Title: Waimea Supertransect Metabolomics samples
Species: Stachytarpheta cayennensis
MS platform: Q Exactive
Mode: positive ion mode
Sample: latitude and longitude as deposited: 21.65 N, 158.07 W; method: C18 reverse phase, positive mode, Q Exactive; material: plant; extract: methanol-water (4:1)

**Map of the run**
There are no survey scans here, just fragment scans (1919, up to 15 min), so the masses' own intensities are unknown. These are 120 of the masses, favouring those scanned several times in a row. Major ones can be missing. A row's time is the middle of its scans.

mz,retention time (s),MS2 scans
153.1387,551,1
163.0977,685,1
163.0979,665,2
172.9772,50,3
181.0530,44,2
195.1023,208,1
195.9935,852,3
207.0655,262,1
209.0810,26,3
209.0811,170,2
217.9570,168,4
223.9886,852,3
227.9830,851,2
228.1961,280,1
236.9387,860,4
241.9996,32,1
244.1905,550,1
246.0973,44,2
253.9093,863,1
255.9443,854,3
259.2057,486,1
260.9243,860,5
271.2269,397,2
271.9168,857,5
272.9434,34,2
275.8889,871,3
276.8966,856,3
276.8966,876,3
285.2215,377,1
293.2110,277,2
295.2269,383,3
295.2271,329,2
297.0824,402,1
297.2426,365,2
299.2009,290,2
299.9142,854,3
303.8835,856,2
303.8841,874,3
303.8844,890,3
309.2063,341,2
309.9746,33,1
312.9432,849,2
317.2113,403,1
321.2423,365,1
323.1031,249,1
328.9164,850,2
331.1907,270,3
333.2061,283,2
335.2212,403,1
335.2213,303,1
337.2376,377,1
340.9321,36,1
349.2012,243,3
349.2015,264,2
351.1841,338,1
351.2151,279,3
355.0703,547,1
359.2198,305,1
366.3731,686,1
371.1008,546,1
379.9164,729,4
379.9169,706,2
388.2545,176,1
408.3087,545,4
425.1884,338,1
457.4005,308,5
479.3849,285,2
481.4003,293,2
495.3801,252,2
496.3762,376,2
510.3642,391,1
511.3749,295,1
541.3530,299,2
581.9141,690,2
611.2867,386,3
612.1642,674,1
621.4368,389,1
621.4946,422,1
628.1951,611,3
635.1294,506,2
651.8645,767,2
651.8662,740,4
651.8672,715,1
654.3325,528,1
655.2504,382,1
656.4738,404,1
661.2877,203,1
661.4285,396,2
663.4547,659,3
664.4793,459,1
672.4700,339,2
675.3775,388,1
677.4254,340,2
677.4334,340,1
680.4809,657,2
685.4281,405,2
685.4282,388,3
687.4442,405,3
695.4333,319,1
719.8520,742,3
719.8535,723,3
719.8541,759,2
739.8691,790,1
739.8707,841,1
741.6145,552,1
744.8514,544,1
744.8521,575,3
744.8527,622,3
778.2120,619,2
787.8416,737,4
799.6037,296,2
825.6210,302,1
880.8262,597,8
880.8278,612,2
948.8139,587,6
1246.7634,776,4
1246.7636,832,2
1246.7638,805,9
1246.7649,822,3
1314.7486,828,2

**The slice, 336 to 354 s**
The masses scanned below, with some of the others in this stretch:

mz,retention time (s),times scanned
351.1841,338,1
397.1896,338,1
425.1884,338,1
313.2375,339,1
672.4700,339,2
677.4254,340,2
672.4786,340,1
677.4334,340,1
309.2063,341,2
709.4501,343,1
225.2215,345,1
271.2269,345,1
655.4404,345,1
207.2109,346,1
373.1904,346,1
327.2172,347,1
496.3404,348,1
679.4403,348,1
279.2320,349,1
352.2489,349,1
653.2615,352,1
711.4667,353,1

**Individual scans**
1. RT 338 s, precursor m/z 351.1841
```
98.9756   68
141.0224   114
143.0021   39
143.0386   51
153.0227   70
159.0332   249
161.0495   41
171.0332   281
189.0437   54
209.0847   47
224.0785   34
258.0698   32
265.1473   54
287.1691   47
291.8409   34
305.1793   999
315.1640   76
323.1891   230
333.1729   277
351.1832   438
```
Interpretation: Neutral losses: CO to 323.1891, CH2O2 to 305.1793. Ranked ion formulas (unconfirmed): C16H31O6S+ 0.33.

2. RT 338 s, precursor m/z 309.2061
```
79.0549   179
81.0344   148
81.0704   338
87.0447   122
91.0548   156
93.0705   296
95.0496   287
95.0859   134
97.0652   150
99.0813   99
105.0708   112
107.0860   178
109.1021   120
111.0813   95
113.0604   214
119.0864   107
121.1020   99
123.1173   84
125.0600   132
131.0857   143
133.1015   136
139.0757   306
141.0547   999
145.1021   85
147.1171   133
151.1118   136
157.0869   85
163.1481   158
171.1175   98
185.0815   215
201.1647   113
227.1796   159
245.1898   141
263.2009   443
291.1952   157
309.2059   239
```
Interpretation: The ion is C18H29O4+. Confidence 0.99.
Assigned peaks: 79.0549 C6H7+ | 81.0344 C5H5O+ | 81.0704 C6H9+ | 87.0447 C4H7O2+ | 91.0548 C7H7+ | 93.0705 C7H9+ | 95.0496 C6H7O+ | 95.0859 C7H11+ | 97.0652 C6H9O+ | 99.0813 C6H11O+ | 105.0708 C8H9+ | 107.0860 C8H11+ | 109.1021 C8H13+ | 111.0813 C7H11O+ | 113.0604 C6H9O2+ | 119.0864 C9H11+ | 121.1020 C9H13+ | 123.1173 C9H15+ | 125.0600 C7H9O2+ | 131.0857 C10H11+ | 133.1015 C10H13+ | 139.0757 C8H11O2+ | 141.0547 C7H9O3+ | 145.1021 C11H13+ | 147.1171 C11H15+ | 151.1118 C10H15O+ | 157.0869 C8H13O3+ | 163.1481 C12H19+ | 185.0815 C9H13O4+ | 201.1647 C15H21+ | 227.1796 C17H23+ | 245.1898 C17H25O+ loss of CH2O2 + H2O | 263.2009 C17H27O2+ loss of CH2O2 | 291.1952 C18H27O3+ loss of H2O | 309.2059 C18H29O4+ (precursor)

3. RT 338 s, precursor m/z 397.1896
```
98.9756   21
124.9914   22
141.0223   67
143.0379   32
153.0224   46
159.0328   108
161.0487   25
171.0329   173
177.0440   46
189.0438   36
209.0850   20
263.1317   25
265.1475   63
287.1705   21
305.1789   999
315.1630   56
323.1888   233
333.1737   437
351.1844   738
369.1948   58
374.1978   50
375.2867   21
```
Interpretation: Neutral losses: CH2O2 to 351.1844, CH2O2 + H2O to 333.1737, C2H2O3 to 323.1888.

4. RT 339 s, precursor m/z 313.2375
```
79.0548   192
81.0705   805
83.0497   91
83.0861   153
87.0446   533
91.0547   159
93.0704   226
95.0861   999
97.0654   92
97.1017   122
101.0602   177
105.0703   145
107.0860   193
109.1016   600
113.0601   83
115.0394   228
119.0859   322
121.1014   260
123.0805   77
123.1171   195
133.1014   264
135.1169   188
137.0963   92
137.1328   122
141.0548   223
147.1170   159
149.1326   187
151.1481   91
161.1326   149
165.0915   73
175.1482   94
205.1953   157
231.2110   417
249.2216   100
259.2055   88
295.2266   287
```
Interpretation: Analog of Nephrosteranic acid (CCCCCCCCCCCC1OC(=O)C(C)C1C(=O)O); mass difference +14.0157, +CH2. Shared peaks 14, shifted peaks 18. Ion C18H33O4+, neutral C18H32O4. The link is tentative.
Assigned peaks: 79.0548 C6H7+ | 81.0705 C6H9+ | 83.0861 C6H11+ | 91.0547 C7H7+ | 93.0704 C7H9+ | 95.0861 C7H11+ | 97.0654 C6H9O+ | 97.1017 C7H13+ | 105.0703 C8H9+ | 107.0860 C8H11+ | 109.1016 C8H13+ | 119.0859 C9H11+ | 121.1014 C9H13+ | 123.0805 C8H11O+ | 123.1171 C9H15+ | 133.1014 C10H13+ | 135.1169 C10H15+ | 137.0963 C9H13O+ | 137.1328 C10H17+ | 141.0548 C7H9O3+ | 147.1170 C11H15+ | 149.1326 C11H17+ | 151.1481 C11H19+ | 161.1326 C12H17+ | 165.0915 C10H13O2+ | 231.2110 C17H27+ | 249.2216 C17H29O+ loss of CH2O2 + H2O | 295.2266 C18H31O3+ loss of H2O

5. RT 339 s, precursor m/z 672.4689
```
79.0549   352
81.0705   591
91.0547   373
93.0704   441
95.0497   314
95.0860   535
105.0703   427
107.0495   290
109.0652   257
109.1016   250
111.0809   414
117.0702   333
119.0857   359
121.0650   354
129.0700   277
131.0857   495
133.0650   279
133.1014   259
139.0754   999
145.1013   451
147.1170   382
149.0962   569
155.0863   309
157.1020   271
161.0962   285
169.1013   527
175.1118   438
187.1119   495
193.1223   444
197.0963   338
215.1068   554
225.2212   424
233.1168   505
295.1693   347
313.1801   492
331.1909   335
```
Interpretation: Ranked ion formulas (unconfirmed): C36H66NO10+ 0.75. The first would be C36H62O10 as [M+NH4]+. If C36H66NO10+: peaks explained: 331.1909 C20H27O4+, 313.1801 C20H25O3+, 295.1693 C20H23O2+, 225.2212 C15H29O+, 215.1068 C14H15O2+, 197.0963 C14H13O+, 193.1223 C12H17O2+, 187.1119 C13H15O+, 175.1118 C12H15O+, 169.1013 C13H13+, 161.0962 C11H13O+, 157.1020 C12H13+, 155.0863 C12H11+, 149.0962 C10H13O+, 147.1170 C11H15+, 145.1013 C11H13+, 139.0754 C8H11O2+, 133.1014 C10H13+, 133.0650 C9H9O+, 131.0857 C10H11+, 129.0700 C10H9+, 121.0650 C8H9O+, 119.0857 C9H11+, 117.0702 C9H9+, 111.0809 C7H11O+, 109.1016 C8H13+, 109.0652 C7H9O+, 107.0495 C7H7O+, 105.0703 C8H9+, 95.0860 C7H11+, 95.0497 C6H7O+, 93.0704 C7H9+, 91.0547 C7H7+, 81.0705 C6H9+, 79.0549 C6H7+.

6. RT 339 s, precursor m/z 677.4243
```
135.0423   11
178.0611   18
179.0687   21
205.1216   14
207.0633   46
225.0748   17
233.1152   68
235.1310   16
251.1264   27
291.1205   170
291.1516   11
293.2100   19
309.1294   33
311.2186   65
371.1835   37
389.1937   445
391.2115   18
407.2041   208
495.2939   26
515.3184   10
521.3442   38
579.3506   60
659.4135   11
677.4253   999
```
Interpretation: Ranked ion formulas (unconfirmed): C36H62NaO10+ 0.30.

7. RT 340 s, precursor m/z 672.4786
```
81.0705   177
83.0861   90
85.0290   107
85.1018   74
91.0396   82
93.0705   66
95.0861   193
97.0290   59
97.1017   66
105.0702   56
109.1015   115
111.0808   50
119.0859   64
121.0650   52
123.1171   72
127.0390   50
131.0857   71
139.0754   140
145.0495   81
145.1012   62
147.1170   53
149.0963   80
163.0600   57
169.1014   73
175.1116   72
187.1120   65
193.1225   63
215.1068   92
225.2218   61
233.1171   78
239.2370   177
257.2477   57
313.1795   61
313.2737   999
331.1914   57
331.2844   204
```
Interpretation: Not annotated.

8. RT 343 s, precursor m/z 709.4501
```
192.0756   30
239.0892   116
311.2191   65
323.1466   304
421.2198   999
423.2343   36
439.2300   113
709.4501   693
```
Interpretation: Ranked ion formulas (unconfirmed): C37H66NaO11+ 0.38.

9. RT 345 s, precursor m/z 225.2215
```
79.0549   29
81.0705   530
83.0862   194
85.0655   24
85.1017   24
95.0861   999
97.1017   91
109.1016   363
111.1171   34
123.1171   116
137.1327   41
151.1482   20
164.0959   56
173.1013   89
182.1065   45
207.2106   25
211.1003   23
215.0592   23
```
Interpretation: The ion is C15H29O+. Confidence 1.00.
Assigned peaks: 81.0705 C6H9+ | 83.0862 C6H11+ | 95.0861 C7H11+ | 97.1017 C7H13+ | 109.1016 C8H13+ | 123.1171 C9H15+ | 137.1327 C10H17+ loss of C5H12O

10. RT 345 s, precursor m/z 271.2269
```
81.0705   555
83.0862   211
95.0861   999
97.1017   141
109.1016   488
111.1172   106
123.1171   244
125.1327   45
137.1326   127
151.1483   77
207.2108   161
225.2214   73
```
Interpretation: Ion C16H31O3+, likely [M+H]+ of C16H30O3; structure open. Confidence 0.86.
Assigned peaks: 81.0705 C6H9+ | 83.0862 C6H11+ | 95.0861 C7H11+ | 97.1017 C7H13+ | 109.1016 C8H13+ | 111.1172 C8H15+ | 123.1171 C9H15+ | 125.1327 C9H17+ | 137.1326 C10H17+ | 151.1483 C11H19+ | 207.2108 C15H27+ loss of CH2O2 + H2O | 225.2214 C15H29O+ loss of CH2O2

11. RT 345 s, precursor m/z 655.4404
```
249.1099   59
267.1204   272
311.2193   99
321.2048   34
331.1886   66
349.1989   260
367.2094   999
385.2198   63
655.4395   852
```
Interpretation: Ranked ion formulas (unconfirmed): C34H64NaO10+ 0.08.

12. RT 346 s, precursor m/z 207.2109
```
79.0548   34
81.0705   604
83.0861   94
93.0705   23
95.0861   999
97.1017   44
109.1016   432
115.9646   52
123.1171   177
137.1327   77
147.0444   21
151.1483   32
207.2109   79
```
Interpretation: The ion is C15H27+. Confidence 1.00.
Assigned peaks: 81.0705 C6H9+ | 83.0861 C6H11+ | 95.0861 C7H11+ | 97.1017 C7H13+ | 109.1016 C8H13+ loss of C7H14 | 123.1171 C9H15+ loss of C6H12 | 137.1327 C10H17+ loss of C5H10 | 207.2109 C15H27+ (precursor)

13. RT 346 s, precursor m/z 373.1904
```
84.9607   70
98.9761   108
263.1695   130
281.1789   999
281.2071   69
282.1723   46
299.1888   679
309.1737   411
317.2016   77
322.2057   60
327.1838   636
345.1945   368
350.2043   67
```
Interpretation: Reads as calcium adduct ion (CaC17H33O6+). Confidence 0.61.

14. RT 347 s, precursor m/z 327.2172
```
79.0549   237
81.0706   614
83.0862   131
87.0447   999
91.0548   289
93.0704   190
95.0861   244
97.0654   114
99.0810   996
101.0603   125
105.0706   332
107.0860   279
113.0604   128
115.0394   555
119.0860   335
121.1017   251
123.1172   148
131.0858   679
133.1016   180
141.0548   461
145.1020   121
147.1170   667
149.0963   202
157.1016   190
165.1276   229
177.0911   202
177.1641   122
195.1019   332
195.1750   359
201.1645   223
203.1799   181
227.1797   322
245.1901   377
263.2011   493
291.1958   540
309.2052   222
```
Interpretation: Ion formula probably C18H31O5+. Confidence 0.88.
Assigned peaks: 79.0549 C6H7+ | 81.0706 C6H9+ | 83.0862 C6H11+ | 87.0447 C4H7O2+ | 91.0548 C7H7+ | 93.0704 C7H9+ | 95.0861 C7H11+ | 97.0654 C6H9O+ | 99.0810 C6H11O+ | 101.0603 C5H9O2+ | 105.0706 C8H9+ | 107.0860 C8H11+ | 113.0604 C6H9O2+ | 115.0394 C5H7O3+ | 119.0860 C9H11+ | 121.1017 C9H13+ | 123.1172 C9H15+ | 131.0858 C10H11+ | 133.1016 C10H13+ | 141.0548 C7H9O3+ | 145.1020 C11H13+ | 147.1170 C11H15+ | 149.0963 C10H13O+ | 157.1016 C12H13+ | 165.1276 C11H17O+ | 177.0911 C11H13O2+ | 177.1641 C13H21+ | 195.1019 C11H15O3+ | 195.1750 C13H23O+ | 201.1645 C15H21+ | 203.1799 C15H23+ | 227.1797 C17H23+ | 245.1901 C17H25O+ | 263.2011 C17H27O2+ loss of CH2O2 + H2O | 291.1958 C18H27O3+ loss of 2 H2O

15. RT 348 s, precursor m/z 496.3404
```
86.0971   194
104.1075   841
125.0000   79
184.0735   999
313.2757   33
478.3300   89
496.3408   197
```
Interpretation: Level 3: LPC 16:0 | C24H50NO7P | [M+H]+.
Assigned peaks: 86.0971 C5H12N+ | 104.1075 C5H14NO+ | 125.0000 C2H6O4P+ | 184.0735 C5H15NO4P+ | 478.3300 C24H49NO6P+ loss of H2O | 496.3408 C24H51NO7P+ (precursor)

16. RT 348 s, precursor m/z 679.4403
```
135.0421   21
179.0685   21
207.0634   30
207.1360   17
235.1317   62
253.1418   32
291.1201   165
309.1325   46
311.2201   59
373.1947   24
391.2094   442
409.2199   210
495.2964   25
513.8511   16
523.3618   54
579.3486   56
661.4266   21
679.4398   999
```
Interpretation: Ion C36H64NaO10+, likely [M+Na]+ of C36H64O10; structure open. Confidence 0.89.
Assigned peaks: 135.0421 C6H8NaO2+ | 179.0685 C8H12NaO3+ | 207.0634 C9H12NaO4+ | 235.1317 C12H20NaO3+ | 253.1418 C12H22NaO4+ | 291.1201 C14H20NaO5+ | 309.1325 C14H22NaO6+ | 311.2201 C16H32NaO4+ | 391.2094 C20H32NaO6+ | 409.2199 C20H34NaO7+ | 523.3618 C28H52NaO7+ | 679.4398 C36H64NaO10+ (precursor)

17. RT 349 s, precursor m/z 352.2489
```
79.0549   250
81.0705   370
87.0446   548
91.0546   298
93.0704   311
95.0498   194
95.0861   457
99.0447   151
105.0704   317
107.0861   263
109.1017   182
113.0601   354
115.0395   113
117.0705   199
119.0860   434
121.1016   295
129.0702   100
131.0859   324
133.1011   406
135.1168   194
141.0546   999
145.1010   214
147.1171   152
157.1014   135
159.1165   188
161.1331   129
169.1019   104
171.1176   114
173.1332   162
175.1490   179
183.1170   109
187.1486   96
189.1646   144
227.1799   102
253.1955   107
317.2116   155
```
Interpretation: Ion C20H34NO4+, likely [M+NH4]+ of C20H30O4; structure open. Confidence 0.77.
Assigned peaks: 79.0549 C6H7+ | 81.0705 C6H9+ | 87.0446 C4H7O2+ | 91.0546 C7H7+ | 93.0704 C7H9+ | 95.0498 C6H7O+ | 95.0861 C7H11+ | 99.0447 C5H7O2+ | 105.0704 C8H9+ | 107.0861 C8H11+ | 109.1017 C8H13+ | 113.0601 C6H9O2+ | 115.0395 C5H7O3+ | 117.0705 C9H9+ | 119.0860 C9H11+ | 121.1016 C9H13+ | 129.0702 C10H9+ | 131.0859 C10H11+ | 133.1011 C10H13+ | 135.1168 C10H15+ | 141.0546 C7H9O3+ | 145.1010 C11H13+ | 147.1171 C11H15+ | 157.1014 C12H13+ | 159.1165 C12H15+ | 161.1331 C12H17+ | 169.1019 C13H13+ | 171.1176 C13H15+ | 173.1332 C13H17+ | 175.1490 C13H19+ | 183.1170 C14H15+ | 187.1486 C14H19+ | 189.1646 C14H21+ | 227.1799 C17H23+ | 253.1955 C19H25+ | 317.2116 C20H29O3+ loss of H2O + NH3

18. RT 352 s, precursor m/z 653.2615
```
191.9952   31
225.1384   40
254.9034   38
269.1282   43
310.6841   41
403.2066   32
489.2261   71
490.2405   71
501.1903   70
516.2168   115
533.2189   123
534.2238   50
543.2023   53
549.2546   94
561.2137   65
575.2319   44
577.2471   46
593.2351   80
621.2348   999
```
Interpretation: Ion formula probably C36H37N4O8+. Confidence 0.70.
Assigned peaks: 269.1282 C16H17N2O2+ | 490.2405 C33H32NO3+ | 561.2137 C33H29N4O5+ loss of C3H8O3 | 575.2319 C34H31N4O5+ loss of C2H6O3 | 577.2471 C34H33N4O5+ loss of C2H4O3 | 621.2348 C35H33N4O7+ loss of CH4O

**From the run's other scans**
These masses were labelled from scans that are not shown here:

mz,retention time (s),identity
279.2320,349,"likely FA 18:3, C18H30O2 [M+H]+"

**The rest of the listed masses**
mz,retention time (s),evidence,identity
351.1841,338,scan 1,unassigned
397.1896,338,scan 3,unassigned
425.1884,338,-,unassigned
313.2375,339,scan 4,C18H33O4+
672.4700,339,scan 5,unassigned
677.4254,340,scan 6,unassigned
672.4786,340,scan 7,unassigned
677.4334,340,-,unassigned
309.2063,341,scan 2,C18H29O4+
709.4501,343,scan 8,unassigned
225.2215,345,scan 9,C15H29O+
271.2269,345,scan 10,probably C16H30O3 [M+H]+
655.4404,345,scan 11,unassigned
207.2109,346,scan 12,C15H27+
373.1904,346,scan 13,probably a calcium adduct ion
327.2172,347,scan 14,tentatively C18H31O5+
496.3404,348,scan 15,"LPC 16:0, C24H50NO7P [M+H]+"
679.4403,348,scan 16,probably C36H64O10 [M+Na]+
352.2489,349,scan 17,probably C20H30O4 [M+NH4]+
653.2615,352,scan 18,tentatively C36H37N4O8+
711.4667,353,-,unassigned